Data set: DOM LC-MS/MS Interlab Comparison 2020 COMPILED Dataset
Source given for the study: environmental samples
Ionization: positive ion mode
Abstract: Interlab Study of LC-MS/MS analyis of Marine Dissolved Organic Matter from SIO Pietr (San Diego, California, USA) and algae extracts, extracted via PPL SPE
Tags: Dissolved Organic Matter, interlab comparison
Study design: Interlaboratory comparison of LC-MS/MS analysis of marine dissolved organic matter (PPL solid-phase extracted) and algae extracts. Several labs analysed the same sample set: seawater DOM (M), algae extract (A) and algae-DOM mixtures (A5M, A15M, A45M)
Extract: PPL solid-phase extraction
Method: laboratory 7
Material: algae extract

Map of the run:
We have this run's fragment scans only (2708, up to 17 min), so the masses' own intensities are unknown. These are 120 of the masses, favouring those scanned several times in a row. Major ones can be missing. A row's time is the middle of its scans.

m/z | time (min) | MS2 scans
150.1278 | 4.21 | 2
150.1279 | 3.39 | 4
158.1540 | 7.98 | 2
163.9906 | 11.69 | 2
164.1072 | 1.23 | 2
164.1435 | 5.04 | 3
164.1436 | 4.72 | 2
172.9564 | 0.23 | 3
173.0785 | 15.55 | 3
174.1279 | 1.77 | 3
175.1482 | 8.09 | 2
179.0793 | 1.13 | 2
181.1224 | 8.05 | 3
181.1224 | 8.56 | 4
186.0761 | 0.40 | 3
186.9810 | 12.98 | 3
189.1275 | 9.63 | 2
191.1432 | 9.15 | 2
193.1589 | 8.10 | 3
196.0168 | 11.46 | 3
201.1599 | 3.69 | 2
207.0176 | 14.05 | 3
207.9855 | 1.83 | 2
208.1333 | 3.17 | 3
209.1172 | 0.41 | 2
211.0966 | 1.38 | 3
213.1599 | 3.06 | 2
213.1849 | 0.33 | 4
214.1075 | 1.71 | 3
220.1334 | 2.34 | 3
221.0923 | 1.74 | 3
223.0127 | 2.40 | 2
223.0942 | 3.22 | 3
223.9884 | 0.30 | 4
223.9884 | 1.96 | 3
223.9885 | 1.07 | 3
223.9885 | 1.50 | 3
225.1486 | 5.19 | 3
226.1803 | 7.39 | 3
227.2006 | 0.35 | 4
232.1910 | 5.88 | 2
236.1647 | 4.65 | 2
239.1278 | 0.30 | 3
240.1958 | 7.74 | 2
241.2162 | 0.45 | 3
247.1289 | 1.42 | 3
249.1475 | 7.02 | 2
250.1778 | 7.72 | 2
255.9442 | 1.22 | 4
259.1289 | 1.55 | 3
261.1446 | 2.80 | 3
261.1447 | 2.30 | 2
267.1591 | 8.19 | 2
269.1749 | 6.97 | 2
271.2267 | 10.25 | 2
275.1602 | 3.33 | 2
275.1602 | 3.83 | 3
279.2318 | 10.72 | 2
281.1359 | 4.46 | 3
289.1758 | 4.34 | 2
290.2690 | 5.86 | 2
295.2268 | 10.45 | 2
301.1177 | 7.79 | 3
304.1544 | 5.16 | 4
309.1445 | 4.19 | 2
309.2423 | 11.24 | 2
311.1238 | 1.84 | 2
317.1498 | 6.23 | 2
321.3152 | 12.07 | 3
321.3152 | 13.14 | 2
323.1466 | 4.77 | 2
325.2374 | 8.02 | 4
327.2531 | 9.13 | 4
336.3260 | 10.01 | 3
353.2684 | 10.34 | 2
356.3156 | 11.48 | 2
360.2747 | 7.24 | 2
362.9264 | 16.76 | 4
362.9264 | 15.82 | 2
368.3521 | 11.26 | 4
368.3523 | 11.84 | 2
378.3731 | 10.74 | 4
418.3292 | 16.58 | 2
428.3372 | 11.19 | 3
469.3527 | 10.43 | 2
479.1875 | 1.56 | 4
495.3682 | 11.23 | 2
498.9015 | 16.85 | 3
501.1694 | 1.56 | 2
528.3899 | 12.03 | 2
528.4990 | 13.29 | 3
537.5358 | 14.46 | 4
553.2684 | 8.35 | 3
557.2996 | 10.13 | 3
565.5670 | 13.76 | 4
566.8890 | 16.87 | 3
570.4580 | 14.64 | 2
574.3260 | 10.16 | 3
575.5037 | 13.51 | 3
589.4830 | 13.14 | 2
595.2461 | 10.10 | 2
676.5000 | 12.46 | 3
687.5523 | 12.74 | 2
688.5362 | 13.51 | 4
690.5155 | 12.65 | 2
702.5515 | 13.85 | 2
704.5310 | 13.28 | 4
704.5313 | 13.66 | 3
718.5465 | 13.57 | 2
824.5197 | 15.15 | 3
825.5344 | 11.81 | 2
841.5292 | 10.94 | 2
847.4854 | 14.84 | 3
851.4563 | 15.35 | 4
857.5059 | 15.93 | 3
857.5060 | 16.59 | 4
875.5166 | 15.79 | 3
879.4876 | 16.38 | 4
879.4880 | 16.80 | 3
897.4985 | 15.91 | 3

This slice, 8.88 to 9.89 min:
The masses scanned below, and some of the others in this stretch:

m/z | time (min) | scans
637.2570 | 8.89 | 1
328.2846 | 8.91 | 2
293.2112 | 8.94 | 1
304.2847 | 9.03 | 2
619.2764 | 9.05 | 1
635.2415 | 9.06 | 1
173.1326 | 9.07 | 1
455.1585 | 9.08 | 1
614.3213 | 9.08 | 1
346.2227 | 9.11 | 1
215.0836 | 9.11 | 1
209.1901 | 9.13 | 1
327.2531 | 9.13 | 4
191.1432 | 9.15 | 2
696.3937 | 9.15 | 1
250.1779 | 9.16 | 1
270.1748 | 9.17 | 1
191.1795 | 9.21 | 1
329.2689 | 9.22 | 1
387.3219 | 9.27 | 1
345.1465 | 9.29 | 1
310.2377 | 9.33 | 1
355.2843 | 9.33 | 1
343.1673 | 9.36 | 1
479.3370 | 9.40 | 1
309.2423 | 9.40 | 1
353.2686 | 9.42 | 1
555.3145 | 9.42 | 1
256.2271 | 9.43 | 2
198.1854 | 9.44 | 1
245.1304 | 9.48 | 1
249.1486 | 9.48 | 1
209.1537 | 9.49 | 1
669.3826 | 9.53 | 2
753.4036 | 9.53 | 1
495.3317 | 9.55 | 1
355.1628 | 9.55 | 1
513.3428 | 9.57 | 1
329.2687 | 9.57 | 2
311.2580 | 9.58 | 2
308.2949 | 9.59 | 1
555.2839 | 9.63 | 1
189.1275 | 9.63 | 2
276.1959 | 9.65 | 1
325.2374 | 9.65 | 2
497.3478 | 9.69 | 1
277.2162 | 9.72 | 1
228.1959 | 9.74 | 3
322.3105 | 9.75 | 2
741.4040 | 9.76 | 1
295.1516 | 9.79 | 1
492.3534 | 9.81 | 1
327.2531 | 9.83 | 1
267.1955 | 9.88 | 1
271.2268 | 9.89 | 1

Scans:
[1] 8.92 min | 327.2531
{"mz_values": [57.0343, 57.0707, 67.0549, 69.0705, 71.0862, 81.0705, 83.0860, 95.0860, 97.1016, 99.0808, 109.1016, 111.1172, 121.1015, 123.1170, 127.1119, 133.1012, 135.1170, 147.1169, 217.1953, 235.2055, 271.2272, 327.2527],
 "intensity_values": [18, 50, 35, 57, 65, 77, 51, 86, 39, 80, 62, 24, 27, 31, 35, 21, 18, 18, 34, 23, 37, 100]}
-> Ion formula C19H35O4+; adduct and structure open.

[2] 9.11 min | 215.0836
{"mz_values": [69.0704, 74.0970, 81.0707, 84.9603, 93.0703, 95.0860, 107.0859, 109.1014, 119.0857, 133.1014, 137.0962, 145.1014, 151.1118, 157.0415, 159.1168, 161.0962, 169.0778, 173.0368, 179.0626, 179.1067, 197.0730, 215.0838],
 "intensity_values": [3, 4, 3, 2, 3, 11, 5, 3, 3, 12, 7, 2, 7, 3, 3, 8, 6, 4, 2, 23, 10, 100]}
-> Ion C11H16ClO2+, likely [M+H]+ of C11H15ClO2; structure open.

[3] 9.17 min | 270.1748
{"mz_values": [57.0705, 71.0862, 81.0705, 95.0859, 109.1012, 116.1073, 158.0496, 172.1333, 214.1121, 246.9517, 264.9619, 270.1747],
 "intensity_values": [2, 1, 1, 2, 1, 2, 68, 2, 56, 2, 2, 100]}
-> Ion C12H24N5S+, likely [M+H]+ of C12H23N5S; structure open. Class: Triazines.
Structure candidates for C12H23N5S [M+H]+, most likely first: CSc1nc(NC(C)(C)C)nc(NC(C)(C)C)n1: 45%; none of these: 55%

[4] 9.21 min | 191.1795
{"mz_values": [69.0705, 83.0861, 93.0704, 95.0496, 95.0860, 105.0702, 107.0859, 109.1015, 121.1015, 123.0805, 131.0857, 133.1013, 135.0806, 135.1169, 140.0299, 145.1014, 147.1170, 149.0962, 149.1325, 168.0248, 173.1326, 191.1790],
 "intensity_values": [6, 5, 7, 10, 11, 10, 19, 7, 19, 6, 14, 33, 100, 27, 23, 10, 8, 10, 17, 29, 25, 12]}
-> Neutral losses: C3H6 to 149.1325, C4H8 to 135.1169. Ion formula C14H23+; adduct and structure open.

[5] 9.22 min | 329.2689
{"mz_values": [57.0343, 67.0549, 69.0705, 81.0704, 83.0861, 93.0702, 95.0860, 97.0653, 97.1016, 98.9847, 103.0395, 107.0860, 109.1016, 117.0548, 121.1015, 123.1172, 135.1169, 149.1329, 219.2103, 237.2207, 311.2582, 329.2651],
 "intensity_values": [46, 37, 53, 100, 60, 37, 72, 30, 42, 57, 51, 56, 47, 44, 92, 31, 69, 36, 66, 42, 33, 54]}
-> Lipid MG 16:1 (C19H36O4, [M+H]+); chains and positions are not fixed.

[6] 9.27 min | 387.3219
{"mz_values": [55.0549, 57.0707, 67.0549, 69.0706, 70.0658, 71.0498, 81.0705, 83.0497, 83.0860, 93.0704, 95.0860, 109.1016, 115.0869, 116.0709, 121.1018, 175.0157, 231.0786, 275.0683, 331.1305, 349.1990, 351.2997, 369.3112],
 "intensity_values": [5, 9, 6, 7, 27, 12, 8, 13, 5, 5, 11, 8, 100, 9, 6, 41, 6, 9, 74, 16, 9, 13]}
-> Neutral losses: H2O to 369.3112. Low-mass fragments fit 115.0869 C5H11N2O+, 95.0860 C7H11+, 83.0497 C5H7O+, 71.0498 C4H7O+, 70.0658 C4H8N+. Often a marker: 70.0658 (proline immonium); isomers are possible.

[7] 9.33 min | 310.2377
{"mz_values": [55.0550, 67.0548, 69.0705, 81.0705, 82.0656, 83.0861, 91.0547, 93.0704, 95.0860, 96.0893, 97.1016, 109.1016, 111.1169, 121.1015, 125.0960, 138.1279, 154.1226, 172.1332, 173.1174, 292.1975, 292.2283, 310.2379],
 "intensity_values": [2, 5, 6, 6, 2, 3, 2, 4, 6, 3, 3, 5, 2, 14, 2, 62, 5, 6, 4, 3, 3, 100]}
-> Ion formula C18H32NO3+; adduct and structure open.

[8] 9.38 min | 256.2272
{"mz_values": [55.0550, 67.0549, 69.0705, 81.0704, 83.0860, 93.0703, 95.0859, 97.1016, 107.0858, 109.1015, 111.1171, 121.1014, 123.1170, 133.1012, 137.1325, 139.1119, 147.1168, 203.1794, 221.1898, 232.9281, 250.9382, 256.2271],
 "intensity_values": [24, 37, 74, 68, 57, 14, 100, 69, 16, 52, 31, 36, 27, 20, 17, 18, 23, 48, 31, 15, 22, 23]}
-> Ion formula C15H30NO2+; adduct and structure open.

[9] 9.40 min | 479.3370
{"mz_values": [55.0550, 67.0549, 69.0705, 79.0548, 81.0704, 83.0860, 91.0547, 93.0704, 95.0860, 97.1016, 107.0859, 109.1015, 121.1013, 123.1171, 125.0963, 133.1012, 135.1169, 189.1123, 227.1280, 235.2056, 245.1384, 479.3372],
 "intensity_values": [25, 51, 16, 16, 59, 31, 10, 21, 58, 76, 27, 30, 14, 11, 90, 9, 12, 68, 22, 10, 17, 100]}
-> Ion formula C28H47O6+; adduct and structure open.

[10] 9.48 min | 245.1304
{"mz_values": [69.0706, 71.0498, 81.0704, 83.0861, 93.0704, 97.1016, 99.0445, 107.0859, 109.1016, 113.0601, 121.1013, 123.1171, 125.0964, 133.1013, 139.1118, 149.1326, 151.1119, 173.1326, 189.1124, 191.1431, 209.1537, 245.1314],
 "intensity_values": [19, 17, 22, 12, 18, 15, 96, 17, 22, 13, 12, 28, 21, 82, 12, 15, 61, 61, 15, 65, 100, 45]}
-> Tentative composition C14H22KO+. This ion alone may not settle the call.

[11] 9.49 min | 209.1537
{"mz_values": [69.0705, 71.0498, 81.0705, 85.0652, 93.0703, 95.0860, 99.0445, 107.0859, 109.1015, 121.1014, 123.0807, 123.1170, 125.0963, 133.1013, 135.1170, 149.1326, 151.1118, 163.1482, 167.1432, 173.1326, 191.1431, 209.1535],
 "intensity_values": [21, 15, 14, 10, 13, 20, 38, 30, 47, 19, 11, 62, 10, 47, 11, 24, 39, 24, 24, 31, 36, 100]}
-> Ion formula C13H21O2+; adduct and structure open.

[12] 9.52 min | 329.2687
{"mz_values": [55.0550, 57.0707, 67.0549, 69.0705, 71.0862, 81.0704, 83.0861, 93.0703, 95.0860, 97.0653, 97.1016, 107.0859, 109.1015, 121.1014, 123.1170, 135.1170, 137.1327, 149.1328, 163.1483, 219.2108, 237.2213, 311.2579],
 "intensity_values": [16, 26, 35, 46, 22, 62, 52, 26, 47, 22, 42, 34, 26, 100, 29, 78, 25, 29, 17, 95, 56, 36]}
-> Ion formula C19H37O4+; adduct and structure open. Class: Glycerolipids.

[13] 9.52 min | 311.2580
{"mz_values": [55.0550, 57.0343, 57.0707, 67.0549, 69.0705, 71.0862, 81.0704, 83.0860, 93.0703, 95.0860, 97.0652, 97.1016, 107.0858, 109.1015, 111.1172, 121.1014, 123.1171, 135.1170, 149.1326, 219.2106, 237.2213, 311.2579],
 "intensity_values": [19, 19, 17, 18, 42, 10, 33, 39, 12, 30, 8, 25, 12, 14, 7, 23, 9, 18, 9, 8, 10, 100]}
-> Ion formula C19H35O3+; adduct and structure open.

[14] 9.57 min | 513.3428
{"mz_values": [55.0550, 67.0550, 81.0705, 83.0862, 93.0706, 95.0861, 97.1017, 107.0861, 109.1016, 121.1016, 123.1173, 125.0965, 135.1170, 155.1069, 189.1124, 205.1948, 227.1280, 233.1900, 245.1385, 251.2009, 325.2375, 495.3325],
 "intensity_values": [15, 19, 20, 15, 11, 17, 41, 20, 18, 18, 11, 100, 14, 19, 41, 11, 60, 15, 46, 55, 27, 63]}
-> Tentative composition C28H49O8+.

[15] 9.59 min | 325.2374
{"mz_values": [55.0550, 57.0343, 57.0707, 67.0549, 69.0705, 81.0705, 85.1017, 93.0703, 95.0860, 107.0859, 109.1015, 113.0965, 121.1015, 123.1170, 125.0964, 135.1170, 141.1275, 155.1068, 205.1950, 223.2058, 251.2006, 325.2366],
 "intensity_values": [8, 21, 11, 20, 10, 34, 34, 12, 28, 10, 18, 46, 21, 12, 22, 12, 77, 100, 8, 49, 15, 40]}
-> Ion formula C19H33O4+; adduct and structure open.

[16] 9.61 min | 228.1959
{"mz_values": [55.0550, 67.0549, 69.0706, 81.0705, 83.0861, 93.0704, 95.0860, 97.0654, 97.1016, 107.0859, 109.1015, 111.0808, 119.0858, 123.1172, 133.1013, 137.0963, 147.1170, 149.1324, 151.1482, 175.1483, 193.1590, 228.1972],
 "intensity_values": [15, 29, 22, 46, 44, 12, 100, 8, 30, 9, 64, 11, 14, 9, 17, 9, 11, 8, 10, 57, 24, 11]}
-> Ion formula C13H26NO2+; adduct and structure open.

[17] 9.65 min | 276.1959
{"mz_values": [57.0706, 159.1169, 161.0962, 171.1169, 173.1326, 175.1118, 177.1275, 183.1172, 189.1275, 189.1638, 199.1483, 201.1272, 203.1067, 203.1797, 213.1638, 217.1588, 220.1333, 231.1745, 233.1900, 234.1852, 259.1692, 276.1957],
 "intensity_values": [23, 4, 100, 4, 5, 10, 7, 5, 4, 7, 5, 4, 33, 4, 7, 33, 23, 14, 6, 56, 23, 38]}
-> Ion formula C17H26NO2+; adduct and structure open.

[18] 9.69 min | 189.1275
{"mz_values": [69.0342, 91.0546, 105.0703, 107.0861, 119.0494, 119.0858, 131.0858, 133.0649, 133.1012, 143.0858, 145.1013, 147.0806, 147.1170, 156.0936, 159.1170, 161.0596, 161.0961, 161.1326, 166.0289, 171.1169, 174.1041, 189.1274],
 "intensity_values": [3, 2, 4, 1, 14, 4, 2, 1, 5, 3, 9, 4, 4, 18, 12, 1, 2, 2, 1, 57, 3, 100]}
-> Ion formula C13H17O+; adduct and structure open.

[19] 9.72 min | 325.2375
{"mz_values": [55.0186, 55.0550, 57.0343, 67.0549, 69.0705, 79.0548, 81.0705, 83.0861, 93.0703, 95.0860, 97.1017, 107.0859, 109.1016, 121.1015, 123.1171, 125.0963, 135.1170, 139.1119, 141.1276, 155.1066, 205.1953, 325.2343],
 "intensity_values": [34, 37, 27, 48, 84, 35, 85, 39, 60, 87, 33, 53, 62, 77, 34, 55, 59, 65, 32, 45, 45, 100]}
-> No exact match. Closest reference: MG 16:1 ([M+H-H2O]+ 311.2581), shifted by +13.9793 (+O -H2). Ion formula C19H33O4+. Suggests CH2 oxidized to a carbonyl. The formula is firmer than the structure.

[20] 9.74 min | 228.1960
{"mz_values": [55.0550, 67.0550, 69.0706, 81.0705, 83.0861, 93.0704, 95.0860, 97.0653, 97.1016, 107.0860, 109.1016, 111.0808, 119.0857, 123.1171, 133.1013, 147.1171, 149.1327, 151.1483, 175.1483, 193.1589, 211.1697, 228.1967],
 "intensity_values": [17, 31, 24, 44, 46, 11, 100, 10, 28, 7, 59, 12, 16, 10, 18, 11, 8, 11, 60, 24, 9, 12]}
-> Ion formula C13H26NO2+; adduct and structure open.

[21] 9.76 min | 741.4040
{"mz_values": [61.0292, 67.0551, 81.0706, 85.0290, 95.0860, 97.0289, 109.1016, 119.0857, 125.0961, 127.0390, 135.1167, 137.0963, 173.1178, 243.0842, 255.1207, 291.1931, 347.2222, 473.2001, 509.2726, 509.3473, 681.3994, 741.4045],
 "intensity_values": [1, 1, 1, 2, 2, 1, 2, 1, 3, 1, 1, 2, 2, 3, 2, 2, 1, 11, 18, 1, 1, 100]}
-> Low-mass fragments fit 173.1178 C9H17O3+, 125.0961 C8H13O+, 109.1016 C8H13+, 95.0860 C7H11+, 85.0290 C4H5O2+. Candidate ion formulas, none certain: C36H62NaO14+ 0.23.

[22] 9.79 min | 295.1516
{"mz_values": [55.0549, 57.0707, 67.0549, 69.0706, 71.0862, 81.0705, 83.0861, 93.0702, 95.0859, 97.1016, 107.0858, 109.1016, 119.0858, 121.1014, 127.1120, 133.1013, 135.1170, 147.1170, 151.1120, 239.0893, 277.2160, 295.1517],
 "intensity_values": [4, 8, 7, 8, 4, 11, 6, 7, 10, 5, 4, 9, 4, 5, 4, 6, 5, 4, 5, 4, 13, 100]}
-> Neutral losses: C4H8 to 239.0893. Tentative composition C14H24NaO5+.

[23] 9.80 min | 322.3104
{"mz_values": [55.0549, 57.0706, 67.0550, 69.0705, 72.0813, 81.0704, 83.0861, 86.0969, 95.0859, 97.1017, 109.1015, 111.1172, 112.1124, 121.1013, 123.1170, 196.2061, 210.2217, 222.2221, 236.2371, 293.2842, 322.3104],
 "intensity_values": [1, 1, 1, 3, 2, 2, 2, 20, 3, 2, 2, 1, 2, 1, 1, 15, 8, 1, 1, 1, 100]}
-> Tentative composition C21H40NO+.

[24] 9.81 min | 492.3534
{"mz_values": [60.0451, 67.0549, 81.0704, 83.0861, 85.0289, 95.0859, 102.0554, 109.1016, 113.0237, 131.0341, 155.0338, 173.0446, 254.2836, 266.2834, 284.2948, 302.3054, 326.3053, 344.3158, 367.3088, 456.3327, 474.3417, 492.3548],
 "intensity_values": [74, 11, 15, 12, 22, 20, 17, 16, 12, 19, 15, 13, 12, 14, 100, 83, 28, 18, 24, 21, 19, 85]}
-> Neutral losses: 2 H2O to 456.3327. Ion C25H50NO8+, likely [M+H]+ of C25H49NO8; structure open.

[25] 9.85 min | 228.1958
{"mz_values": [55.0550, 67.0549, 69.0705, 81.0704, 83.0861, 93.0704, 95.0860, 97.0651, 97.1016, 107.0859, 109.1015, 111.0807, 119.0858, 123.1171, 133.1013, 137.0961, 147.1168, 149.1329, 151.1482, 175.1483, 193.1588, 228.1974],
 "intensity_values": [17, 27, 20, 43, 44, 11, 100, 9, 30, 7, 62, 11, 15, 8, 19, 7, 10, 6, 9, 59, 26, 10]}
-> Ion formula C13H26NO2+; adduct and structure open. Class: Fatty Acyls.

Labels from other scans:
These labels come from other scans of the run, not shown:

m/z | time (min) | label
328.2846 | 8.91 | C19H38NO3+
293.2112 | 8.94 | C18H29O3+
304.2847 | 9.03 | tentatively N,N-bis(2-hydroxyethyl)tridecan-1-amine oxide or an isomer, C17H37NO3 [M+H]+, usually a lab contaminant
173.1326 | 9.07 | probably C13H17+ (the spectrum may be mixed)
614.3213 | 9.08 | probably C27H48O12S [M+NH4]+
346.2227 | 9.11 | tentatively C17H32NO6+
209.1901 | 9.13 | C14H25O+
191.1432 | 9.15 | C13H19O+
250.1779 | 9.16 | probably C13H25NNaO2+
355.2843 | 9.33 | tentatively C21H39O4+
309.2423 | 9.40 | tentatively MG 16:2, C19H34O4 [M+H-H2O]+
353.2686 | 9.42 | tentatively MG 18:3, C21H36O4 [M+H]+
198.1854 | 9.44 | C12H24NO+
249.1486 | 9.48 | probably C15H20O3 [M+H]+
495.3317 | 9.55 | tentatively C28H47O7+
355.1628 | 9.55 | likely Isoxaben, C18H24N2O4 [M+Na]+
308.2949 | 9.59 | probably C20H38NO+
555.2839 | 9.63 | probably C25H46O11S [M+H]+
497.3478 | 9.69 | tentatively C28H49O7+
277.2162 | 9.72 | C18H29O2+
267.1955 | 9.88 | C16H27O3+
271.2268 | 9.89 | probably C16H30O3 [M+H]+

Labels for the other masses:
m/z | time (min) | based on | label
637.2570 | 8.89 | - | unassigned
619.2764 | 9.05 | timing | probably [M+Na]+ of the molecule that gives 614.3213 (C27H48O12S)
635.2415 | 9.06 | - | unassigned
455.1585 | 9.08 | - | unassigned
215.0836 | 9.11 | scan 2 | probably C11H15ClO2 [M+H]+
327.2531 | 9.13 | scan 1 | C19H35O4+
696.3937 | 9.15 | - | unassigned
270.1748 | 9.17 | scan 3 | probably C12H23N5S [M+H]+
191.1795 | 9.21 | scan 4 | probably C14H23+
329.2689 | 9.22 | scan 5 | MG 16:1, C19H36O4 [M+H]+
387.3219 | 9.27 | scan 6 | unassigned
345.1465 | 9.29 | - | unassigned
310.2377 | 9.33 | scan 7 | C18H32NO3+
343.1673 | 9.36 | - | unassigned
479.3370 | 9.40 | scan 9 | C28H47O6+
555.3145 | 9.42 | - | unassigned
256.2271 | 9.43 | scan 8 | C15H30NO2+
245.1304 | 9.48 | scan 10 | tentatively C14H22KO+
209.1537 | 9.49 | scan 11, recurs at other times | C13H21O2+ (perhaps background, or a peak's tail)
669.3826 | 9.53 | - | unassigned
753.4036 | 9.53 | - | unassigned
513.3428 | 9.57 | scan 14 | tentatively C28H49O8+
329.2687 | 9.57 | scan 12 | C19H37O4+
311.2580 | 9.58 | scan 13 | C19H35O3+
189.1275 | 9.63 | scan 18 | C13H17O+
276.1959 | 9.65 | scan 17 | C17H26NO2+
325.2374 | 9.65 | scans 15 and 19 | C19H33O4+
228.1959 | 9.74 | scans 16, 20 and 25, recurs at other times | C13H26NO2+ (perhaps background, or a peak's tail)
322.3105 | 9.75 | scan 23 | tentatively C21H40NO+
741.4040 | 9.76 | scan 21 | unassigned
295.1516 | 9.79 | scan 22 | tentatively C14H24NaO5+
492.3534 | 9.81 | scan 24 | probably C25H49NO8 [M+H]+
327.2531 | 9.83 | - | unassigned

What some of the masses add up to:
- At 9.08 min, 2 masses probably come from one molecule, C27H48O12S: 614.3213 [M+NH4]+ and 619.2764 [M+Na]+.